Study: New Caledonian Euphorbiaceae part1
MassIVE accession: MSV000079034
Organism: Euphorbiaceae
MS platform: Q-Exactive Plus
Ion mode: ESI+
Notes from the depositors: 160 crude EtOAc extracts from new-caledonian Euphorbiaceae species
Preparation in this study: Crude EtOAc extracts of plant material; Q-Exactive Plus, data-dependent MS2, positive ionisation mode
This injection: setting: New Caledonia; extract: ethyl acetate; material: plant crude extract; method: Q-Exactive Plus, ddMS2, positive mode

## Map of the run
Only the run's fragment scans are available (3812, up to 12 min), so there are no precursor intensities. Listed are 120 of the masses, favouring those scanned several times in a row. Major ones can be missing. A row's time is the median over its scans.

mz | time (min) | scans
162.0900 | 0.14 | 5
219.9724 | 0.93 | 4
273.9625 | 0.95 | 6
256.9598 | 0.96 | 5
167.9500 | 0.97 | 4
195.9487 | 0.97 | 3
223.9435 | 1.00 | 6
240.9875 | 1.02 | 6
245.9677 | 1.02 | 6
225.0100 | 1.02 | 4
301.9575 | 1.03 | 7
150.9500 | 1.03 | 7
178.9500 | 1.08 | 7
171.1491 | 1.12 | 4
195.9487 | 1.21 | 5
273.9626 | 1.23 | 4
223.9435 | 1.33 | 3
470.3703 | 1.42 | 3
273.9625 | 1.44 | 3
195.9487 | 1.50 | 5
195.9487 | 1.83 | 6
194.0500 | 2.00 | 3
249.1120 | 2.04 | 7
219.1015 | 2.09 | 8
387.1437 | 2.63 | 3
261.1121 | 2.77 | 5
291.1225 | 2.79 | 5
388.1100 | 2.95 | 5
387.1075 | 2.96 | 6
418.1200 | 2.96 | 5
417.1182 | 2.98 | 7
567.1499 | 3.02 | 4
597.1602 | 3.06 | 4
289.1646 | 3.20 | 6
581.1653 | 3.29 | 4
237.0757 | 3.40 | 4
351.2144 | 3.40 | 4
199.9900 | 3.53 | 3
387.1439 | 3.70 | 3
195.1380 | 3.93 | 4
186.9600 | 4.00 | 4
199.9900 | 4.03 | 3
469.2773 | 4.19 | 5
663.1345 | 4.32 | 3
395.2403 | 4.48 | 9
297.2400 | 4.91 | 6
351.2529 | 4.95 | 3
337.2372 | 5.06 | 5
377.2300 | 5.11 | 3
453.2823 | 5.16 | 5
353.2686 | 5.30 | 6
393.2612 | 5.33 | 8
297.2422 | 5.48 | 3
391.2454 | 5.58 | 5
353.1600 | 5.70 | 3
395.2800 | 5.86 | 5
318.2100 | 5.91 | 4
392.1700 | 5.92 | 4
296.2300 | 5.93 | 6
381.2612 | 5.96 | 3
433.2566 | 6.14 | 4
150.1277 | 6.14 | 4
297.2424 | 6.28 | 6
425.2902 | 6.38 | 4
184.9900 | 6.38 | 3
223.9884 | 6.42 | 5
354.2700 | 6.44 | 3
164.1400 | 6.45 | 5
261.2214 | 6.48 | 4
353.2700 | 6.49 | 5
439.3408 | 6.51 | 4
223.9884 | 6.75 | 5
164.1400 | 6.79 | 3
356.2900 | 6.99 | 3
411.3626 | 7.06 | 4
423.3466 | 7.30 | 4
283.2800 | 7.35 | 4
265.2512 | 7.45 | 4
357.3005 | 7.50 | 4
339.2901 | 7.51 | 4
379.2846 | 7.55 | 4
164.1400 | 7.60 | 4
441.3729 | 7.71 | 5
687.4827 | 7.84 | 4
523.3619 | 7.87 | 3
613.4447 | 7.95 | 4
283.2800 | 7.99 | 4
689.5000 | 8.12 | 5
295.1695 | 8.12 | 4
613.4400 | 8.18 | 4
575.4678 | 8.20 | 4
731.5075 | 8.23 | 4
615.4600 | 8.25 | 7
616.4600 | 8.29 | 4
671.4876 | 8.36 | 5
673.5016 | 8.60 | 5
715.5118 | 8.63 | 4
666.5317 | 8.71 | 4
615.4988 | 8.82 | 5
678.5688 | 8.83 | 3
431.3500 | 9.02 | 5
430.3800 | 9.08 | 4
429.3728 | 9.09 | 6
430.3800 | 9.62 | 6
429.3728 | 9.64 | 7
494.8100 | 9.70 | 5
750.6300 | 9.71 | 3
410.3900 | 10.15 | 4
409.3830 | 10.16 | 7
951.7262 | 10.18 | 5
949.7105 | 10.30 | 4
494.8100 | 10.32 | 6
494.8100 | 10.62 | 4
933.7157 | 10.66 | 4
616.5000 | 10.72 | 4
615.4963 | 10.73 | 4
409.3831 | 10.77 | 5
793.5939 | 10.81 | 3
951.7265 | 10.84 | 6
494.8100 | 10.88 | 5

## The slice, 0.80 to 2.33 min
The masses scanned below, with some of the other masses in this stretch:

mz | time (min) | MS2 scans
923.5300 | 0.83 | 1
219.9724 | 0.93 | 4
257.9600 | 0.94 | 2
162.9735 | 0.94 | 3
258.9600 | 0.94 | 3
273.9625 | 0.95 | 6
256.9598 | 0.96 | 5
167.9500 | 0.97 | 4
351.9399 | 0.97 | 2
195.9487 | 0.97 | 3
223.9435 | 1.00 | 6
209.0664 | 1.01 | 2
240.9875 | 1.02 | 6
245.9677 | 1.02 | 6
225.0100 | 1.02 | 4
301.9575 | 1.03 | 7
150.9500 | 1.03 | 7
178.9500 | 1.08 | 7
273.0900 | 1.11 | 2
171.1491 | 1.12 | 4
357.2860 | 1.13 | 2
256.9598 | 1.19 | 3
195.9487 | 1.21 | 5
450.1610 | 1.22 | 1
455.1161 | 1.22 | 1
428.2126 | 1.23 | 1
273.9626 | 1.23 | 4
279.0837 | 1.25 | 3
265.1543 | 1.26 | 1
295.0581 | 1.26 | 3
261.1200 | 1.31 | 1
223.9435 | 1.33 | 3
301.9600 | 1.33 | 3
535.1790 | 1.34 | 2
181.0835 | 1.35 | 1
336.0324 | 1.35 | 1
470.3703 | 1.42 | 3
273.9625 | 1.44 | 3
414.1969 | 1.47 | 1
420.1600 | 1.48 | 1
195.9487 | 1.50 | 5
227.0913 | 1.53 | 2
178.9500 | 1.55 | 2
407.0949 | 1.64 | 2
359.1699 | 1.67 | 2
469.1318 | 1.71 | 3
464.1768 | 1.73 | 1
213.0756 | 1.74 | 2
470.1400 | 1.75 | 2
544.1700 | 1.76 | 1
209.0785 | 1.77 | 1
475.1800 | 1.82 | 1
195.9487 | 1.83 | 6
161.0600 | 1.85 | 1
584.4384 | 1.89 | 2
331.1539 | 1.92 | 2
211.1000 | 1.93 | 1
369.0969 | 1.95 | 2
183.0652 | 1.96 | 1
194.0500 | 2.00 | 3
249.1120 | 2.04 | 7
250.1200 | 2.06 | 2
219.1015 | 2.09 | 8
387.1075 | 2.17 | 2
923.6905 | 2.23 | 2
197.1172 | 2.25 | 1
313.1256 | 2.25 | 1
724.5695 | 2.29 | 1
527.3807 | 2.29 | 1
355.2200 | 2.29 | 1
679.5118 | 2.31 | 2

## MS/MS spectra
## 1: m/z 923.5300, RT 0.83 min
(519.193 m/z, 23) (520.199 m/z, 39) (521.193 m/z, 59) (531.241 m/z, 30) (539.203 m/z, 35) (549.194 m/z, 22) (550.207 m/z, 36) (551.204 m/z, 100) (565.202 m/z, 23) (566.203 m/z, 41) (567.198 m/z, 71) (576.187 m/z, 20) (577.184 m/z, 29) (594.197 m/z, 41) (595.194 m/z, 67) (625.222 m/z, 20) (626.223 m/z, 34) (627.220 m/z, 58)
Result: No confident match or formula.

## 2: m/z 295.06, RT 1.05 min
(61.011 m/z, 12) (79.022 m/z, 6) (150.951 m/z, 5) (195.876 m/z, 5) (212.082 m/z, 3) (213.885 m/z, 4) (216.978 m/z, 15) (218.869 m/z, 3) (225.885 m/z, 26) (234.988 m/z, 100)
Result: Reads as inorganic or metal-containing ion.

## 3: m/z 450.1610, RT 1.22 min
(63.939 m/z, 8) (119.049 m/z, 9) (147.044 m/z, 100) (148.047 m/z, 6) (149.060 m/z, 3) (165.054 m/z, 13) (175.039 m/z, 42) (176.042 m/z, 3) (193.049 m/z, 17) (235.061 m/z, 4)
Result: Putatively Asperulosidic acid (C18H24O12, [M+NH4]+): CC(=O)OCC1=CC(O)C2C(C(=O)O)=COC(OC3OC(CO)C(O)C(O)C3O)C12 Stereochemistry is not determined.
Peaks:
  235.061 = C12H11O5+
  193.049 = C10H9O4+
  175.039 = C10H7O3+
  165.054 = C9H9O3+
  147.044 = C9H7O2+
  119.049 = C8H7O+

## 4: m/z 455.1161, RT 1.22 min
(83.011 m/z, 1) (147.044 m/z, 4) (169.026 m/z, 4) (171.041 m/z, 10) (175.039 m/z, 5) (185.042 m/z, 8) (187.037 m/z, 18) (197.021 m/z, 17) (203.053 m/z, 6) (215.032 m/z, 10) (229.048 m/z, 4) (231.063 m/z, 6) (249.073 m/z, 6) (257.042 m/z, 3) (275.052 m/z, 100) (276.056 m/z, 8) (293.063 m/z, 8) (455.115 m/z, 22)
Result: Appears at about the same time as scan 3, and together they fit one molecule, C18H24O12, as [M+NH4]+ there and [M+Na]+ here. [M+Na]+, C18H24O12, CC(=O)OCC1=CC(O)C2C(C(=O)O)=COC(OC3OC(CO)C(O)C(O)C3O)C12, Asperulosidic acid [level 2] Regioisomers cannot be ruled out by MS2.
Peaks:
  455.115 = precursor
  293.063 = C12H14NaO7+ loss of C6H10O5
  275.052 = C12H12NaO6+ loss of C6H12O6
  257.042 = C12H10NaO5+ loss of C6H14O7
  249.073 = C11H14NaO5+
  231.063 = C11H12NaO4+
  229.048 = C11H10NaO4+
  215.032 = C10H8NaO4+
  203.053 = C6H12NaO6+
  197.021 = C10H6NaO3+
  187.037 = C9H8NaO3+
  185.042 = C6H10NaO5+
  175.039 = C10H7O3+
  171.041 = C9H8NaO2+
  169.026 = C9H6NaO2+
  147.044 = C9H7O2+
  83.011 = C2H4NaO2+

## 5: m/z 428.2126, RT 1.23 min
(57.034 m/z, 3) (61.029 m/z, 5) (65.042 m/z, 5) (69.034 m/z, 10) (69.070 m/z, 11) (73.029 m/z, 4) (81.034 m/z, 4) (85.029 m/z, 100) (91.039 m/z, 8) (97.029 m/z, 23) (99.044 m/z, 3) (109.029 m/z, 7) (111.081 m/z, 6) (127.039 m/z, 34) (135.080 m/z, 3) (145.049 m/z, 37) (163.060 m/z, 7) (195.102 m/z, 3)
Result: Small ions: 127.039 C6H7O3+, 111.081 C7H11O+, 109.029 C6H5O2+, 97.029 C5H5O2+, 91.039 C3H7O3+, 85.029 C4H5O2+, 69.070 C5H9+, 69.034 C4H5O+.

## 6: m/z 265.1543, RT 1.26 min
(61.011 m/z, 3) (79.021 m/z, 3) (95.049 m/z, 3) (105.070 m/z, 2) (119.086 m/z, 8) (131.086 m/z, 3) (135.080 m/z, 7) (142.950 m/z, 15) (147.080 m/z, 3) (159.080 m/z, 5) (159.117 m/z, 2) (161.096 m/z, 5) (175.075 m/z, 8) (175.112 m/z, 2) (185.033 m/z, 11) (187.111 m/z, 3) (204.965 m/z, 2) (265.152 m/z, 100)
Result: Small ions: 159.117 C12H15+, 131.086 C10H11+, 119.086 C9H11+, 105.070 C8H9+, 95.049 C6H7O+.

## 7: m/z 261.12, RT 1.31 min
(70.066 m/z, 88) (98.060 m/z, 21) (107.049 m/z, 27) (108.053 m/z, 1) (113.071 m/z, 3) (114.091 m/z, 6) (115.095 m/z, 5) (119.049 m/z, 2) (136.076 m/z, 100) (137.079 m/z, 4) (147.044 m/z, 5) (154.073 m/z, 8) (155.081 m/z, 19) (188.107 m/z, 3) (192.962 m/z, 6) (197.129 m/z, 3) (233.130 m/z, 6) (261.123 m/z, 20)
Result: Small ions: 114.091 C6H12NO+, 107.049 C7H7O+, 98.060 C5H8NO+, 70.066 C4H8N+. Commonly read as 70.066 (proline immonium), though other structures fit.

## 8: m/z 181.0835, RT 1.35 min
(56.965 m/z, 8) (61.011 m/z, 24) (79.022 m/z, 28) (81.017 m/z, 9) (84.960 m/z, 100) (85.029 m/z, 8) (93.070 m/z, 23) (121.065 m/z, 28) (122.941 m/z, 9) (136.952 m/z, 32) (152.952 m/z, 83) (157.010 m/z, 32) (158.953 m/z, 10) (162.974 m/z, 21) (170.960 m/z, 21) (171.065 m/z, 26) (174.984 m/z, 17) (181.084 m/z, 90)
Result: Small ions: 85.029 C4H5O2+.

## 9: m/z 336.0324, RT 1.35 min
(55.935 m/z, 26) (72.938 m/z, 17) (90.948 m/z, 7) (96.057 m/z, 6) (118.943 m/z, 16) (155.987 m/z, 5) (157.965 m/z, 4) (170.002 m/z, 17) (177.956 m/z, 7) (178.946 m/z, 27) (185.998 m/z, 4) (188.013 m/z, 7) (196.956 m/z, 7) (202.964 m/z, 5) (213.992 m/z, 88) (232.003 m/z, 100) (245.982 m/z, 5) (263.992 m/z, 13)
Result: Unknown.

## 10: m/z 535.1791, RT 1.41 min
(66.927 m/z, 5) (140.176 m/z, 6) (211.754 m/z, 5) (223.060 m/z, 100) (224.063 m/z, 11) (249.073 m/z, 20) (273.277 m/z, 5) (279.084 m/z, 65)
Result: Unknown.

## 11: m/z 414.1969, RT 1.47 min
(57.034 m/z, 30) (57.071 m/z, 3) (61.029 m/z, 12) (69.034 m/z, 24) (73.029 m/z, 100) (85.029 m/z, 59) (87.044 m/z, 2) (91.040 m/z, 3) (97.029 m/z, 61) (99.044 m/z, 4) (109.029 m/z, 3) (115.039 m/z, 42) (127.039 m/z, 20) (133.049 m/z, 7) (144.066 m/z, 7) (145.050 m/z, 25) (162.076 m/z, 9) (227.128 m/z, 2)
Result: Small ions: 144.066 C6H10NO3+, 127.039 C6H7O3+, 115.039 C5H7O3+, 97.029 C5H5O2+, 85.029 C4H5O2+, 73.029 C3H5O2+, 69.034 C4H5O+, 61.029 C2H5O2+, 57.034 C3H5O+.

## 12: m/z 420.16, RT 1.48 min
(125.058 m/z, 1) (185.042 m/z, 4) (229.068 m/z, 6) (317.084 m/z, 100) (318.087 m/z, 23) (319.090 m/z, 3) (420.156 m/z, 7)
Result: Unassigned.

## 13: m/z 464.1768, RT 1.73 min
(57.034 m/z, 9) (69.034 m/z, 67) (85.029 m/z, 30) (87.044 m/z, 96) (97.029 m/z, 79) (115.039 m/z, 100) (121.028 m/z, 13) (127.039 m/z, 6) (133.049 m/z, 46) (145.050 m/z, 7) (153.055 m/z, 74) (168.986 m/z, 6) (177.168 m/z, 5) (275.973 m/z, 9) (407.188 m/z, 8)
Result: C19H26O12, [M+NH4]+: Gaultherin or an isomer (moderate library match). C1(O)C(O)COC(OCC2OC(Oc3ccccc3C(=O)OC)C(O)C(O)C2O)C1O.
Peaks:
  153.055 = C8H9O3+
  145.050 = C6H9O4+
  133.049 = C5H9O4+
  127.039 = C6H7O3+
  121.028 = C7H5O2+
  115.039 = C5H7O3+
  97.029 = C5H5O2+
  87.044 = C4H7O2+
  85.029 = C4H5O2+
  69.034 = C4H5O+
  57.034 = C3H5O+

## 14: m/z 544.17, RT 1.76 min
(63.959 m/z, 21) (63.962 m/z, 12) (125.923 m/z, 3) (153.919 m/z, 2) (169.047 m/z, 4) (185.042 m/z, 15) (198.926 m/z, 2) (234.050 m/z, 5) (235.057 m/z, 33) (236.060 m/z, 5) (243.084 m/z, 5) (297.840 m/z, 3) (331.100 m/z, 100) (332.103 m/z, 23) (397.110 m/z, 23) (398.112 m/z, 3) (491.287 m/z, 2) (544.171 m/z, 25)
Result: Best ion formula, uncertain: C22H32NaO14+. What was isolated is the M+1 isotope of that ion.

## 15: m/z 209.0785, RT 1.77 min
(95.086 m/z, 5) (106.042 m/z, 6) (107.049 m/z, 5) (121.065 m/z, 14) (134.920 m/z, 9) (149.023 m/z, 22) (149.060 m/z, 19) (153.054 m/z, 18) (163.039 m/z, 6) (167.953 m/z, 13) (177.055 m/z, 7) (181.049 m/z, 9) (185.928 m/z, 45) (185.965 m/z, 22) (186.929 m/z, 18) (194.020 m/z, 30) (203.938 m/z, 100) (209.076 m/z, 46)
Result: Small ions: 95.086 C7H11+.

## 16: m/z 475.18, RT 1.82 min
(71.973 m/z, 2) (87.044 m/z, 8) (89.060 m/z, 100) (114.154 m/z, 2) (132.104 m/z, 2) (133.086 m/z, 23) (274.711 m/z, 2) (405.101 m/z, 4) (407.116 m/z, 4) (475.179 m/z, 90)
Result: Small ions: 133.086 C6H13O3+, 89.060 C4H9O2+, 87.044 C4H7O2+. Commonly read as 133.086 (polyethylene glycol unit), 89.060 (polyethylene glycol unit), though other structures fit.

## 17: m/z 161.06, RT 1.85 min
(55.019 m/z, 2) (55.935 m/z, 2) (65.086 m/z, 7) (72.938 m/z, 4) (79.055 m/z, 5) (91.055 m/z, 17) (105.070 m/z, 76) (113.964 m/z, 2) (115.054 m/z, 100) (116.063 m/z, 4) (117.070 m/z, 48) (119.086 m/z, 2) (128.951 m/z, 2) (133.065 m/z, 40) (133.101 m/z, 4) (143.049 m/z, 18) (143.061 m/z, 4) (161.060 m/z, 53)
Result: Small ions: 117.070 C9H9+, 115.054 C9H7+, 105.070 C8H9+, 91.055 C7H7+. Commonly read as 91.055 (benzyl or tropylium), though other structures fit.

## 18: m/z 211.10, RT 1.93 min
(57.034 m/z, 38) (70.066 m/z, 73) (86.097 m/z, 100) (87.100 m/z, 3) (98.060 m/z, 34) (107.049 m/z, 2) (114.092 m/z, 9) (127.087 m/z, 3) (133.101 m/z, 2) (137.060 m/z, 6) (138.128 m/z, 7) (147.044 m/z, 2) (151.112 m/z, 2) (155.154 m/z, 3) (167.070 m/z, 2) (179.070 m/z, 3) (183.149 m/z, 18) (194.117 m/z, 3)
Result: Small ions: 70.066 C4H8N+. Commonly read as 70.066 (proline immonium), though other structures fit.

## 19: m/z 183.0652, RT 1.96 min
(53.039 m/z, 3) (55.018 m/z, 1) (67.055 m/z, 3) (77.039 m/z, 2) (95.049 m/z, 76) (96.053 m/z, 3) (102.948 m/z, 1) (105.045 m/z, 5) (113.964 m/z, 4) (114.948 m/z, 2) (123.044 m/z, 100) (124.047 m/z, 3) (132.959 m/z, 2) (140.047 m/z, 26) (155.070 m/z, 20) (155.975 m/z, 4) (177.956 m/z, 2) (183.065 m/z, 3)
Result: [M+H]+, C9H10O4, COc1cc(C=O)cc(OC)c1O, Syringaldehyde [level 2].
Peaks:
  183.065 = precursor
  155.070 = C8H11O3+ loss of CO
  140.047 = C7H8O3+•
  123.044 = C7H7O2+ loss of C2H4O2
  95.049 = C6H7O+ loss of C3H4O3
  77.039 = C6H5+ phenyl
  67.055 = C5H7+ loss of C4H4O4
  55.018 = C3H3O+ loss of C6H8O3
  53.039 = C4H5+ loss of C5H6O4

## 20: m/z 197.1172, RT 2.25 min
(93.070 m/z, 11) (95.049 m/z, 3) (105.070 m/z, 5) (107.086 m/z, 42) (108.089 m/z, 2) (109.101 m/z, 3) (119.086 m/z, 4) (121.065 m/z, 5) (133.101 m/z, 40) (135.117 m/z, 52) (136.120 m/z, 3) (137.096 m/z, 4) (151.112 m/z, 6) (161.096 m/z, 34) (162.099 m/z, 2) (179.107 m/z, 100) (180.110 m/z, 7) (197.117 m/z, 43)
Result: C11H16O3, seen as [M+H]+. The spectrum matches Loliolide, CC1(C)CC(O)CC2(C)OC(=O)C=C12 (MSI level 2).
Peaks:
  197.117 = precursor
  179.107 = C11H15O2+ loss of H2O
  161.096 = C11H13O+ loss of 2 H2O
  151.112 = C10H15O+ loss of CH2O2
  137.096 = C9H13O+ loss of C2H4O2
  135.117 = C10H15+ loss of CH2O3
  133.101 = C10H13+ loss of CH2O2 + H2O
  121.065 = C8H9O+ loss of C3H8O2
  119.086 = C9H11+ loss of C2H6O3
  109.101 = C8H13+ loss of C3H4O3
  107.086 = C8H11+ loss of C3H6O3
  105.070 = C8H9+ loss of C3H8O3
  95.049 = C6H7O+ loss of C5H10O2
  93.070 = C7H9+ loss of C4H8O3

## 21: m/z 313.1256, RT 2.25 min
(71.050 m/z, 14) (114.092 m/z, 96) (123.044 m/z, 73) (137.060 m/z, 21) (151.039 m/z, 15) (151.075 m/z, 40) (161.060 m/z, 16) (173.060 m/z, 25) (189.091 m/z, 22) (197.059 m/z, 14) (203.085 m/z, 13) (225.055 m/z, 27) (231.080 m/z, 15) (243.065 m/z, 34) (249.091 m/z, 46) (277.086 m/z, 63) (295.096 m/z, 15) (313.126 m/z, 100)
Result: Small ions: 123.044 C7H7O2+, 114.092 C6H12NO+, 71.050 C4H7O+.

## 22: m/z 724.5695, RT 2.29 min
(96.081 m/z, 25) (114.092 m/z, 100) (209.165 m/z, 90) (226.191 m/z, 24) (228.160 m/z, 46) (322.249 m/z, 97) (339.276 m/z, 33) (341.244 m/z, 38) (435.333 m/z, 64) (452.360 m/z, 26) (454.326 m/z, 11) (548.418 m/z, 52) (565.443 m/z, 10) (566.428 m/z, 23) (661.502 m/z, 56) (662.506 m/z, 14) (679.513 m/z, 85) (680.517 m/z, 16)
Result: Small ions: 114.092 C6H12NO+, 96.081 C6H10N+.

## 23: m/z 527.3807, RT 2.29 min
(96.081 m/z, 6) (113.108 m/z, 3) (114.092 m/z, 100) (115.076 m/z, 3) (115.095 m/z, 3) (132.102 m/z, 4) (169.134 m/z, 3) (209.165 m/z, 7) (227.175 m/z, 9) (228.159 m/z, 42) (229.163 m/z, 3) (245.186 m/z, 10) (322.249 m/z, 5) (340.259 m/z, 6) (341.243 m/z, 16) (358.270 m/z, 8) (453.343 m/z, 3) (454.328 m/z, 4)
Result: Small ions: 114.092 C6H12NO+, 96.081 C6H10N+.

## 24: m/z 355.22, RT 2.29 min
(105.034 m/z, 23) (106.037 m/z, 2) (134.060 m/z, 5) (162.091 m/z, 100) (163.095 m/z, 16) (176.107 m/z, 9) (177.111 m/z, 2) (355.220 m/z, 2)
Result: Ion C21H28N3O2+, likely [M+H]+ of C21H27N3O2; structure open. What was isolated is the M+1 isotope of that ion.

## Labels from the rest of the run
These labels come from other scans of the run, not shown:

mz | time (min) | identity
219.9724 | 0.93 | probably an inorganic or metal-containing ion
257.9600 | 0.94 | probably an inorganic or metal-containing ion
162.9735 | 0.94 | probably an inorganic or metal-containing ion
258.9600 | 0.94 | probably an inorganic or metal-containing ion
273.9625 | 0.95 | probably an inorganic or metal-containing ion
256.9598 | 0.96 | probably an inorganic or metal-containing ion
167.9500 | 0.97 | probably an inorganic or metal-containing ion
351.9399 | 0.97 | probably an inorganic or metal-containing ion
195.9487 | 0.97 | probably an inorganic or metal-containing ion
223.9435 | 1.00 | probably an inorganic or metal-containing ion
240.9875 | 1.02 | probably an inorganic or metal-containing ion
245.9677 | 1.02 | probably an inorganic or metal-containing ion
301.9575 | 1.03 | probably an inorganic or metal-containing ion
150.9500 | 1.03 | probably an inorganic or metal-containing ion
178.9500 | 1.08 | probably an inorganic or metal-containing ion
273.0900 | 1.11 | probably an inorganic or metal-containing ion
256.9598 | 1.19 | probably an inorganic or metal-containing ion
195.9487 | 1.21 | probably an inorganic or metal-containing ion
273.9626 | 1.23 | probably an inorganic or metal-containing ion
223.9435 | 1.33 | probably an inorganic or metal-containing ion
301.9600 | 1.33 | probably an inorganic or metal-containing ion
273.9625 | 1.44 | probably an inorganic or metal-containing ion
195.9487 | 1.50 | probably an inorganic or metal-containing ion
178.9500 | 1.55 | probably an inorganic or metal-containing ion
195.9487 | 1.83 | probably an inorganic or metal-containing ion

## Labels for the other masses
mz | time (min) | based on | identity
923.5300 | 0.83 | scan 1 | not assigned
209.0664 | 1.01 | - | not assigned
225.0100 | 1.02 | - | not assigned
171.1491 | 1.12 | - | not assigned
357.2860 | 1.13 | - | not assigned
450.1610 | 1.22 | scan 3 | putatively Asperulosidic acid or an isomer, C18H24O12 [M+NH4]+
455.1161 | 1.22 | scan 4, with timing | probably [M+Na]+ of the molecule that gives 450.1610 (putatively Asperulosidic acid or an isomer)
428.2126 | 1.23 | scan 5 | not assigned
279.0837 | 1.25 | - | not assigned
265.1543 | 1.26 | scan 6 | not assigned
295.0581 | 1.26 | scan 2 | probably an inorganic or metal-containing ion
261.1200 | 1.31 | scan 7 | not assigned
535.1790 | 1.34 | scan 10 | not assigned
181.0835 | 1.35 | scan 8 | not assigned
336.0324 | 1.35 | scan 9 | not assigned
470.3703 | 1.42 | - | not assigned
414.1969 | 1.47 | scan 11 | not assigned
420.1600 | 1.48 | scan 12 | not assigned
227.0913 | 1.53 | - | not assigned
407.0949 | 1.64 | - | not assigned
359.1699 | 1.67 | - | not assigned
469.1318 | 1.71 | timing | probably [M+Na]+ of the molecule that gives 464.1768 (tentatively Gaultherin or an isomer)
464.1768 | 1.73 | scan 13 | tentatively Gaultherin or an isomer, C19H26O12 [M+NH4]+
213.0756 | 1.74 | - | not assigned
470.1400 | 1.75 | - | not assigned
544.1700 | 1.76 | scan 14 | perhaps an isotope peak of C22H32NaO14+
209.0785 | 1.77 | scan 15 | not assigned
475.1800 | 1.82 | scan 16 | not assigned
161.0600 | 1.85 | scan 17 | not assigned
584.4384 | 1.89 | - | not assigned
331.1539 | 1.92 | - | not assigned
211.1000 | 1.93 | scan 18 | not assigned
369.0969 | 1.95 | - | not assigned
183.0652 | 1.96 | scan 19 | putatively Syringaldehyde, C9H10O4 [M+H]+
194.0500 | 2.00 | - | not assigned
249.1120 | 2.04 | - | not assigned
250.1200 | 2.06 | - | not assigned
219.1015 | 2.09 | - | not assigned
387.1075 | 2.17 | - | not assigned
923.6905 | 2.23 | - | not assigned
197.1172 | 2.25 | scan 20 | putatively Loliolide, C11H16O3 [M+H]+
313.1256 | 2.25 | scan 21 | not assigned
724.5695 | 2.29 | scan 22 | not assigned
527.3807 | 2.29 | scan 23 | not assigned
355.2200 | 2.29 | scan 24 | perhaps an isotope peak of C21H28N3O2+
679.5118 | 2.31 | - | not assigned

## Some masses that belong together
- At 1.22 min, 2 masses probably come from one molecule, putatively Asperulosidic acid or an isomer (C18H24O12): 450.1610 [M+NH4]+ and 455.1161 [M+Na]+.
- At 1.73 min, 2 masses probably come from one molecule, tentatively Gaultherin or an isomer (C19H26O12): 464.1768 [M+NH4]+ and 469.1318 [M+Na]+.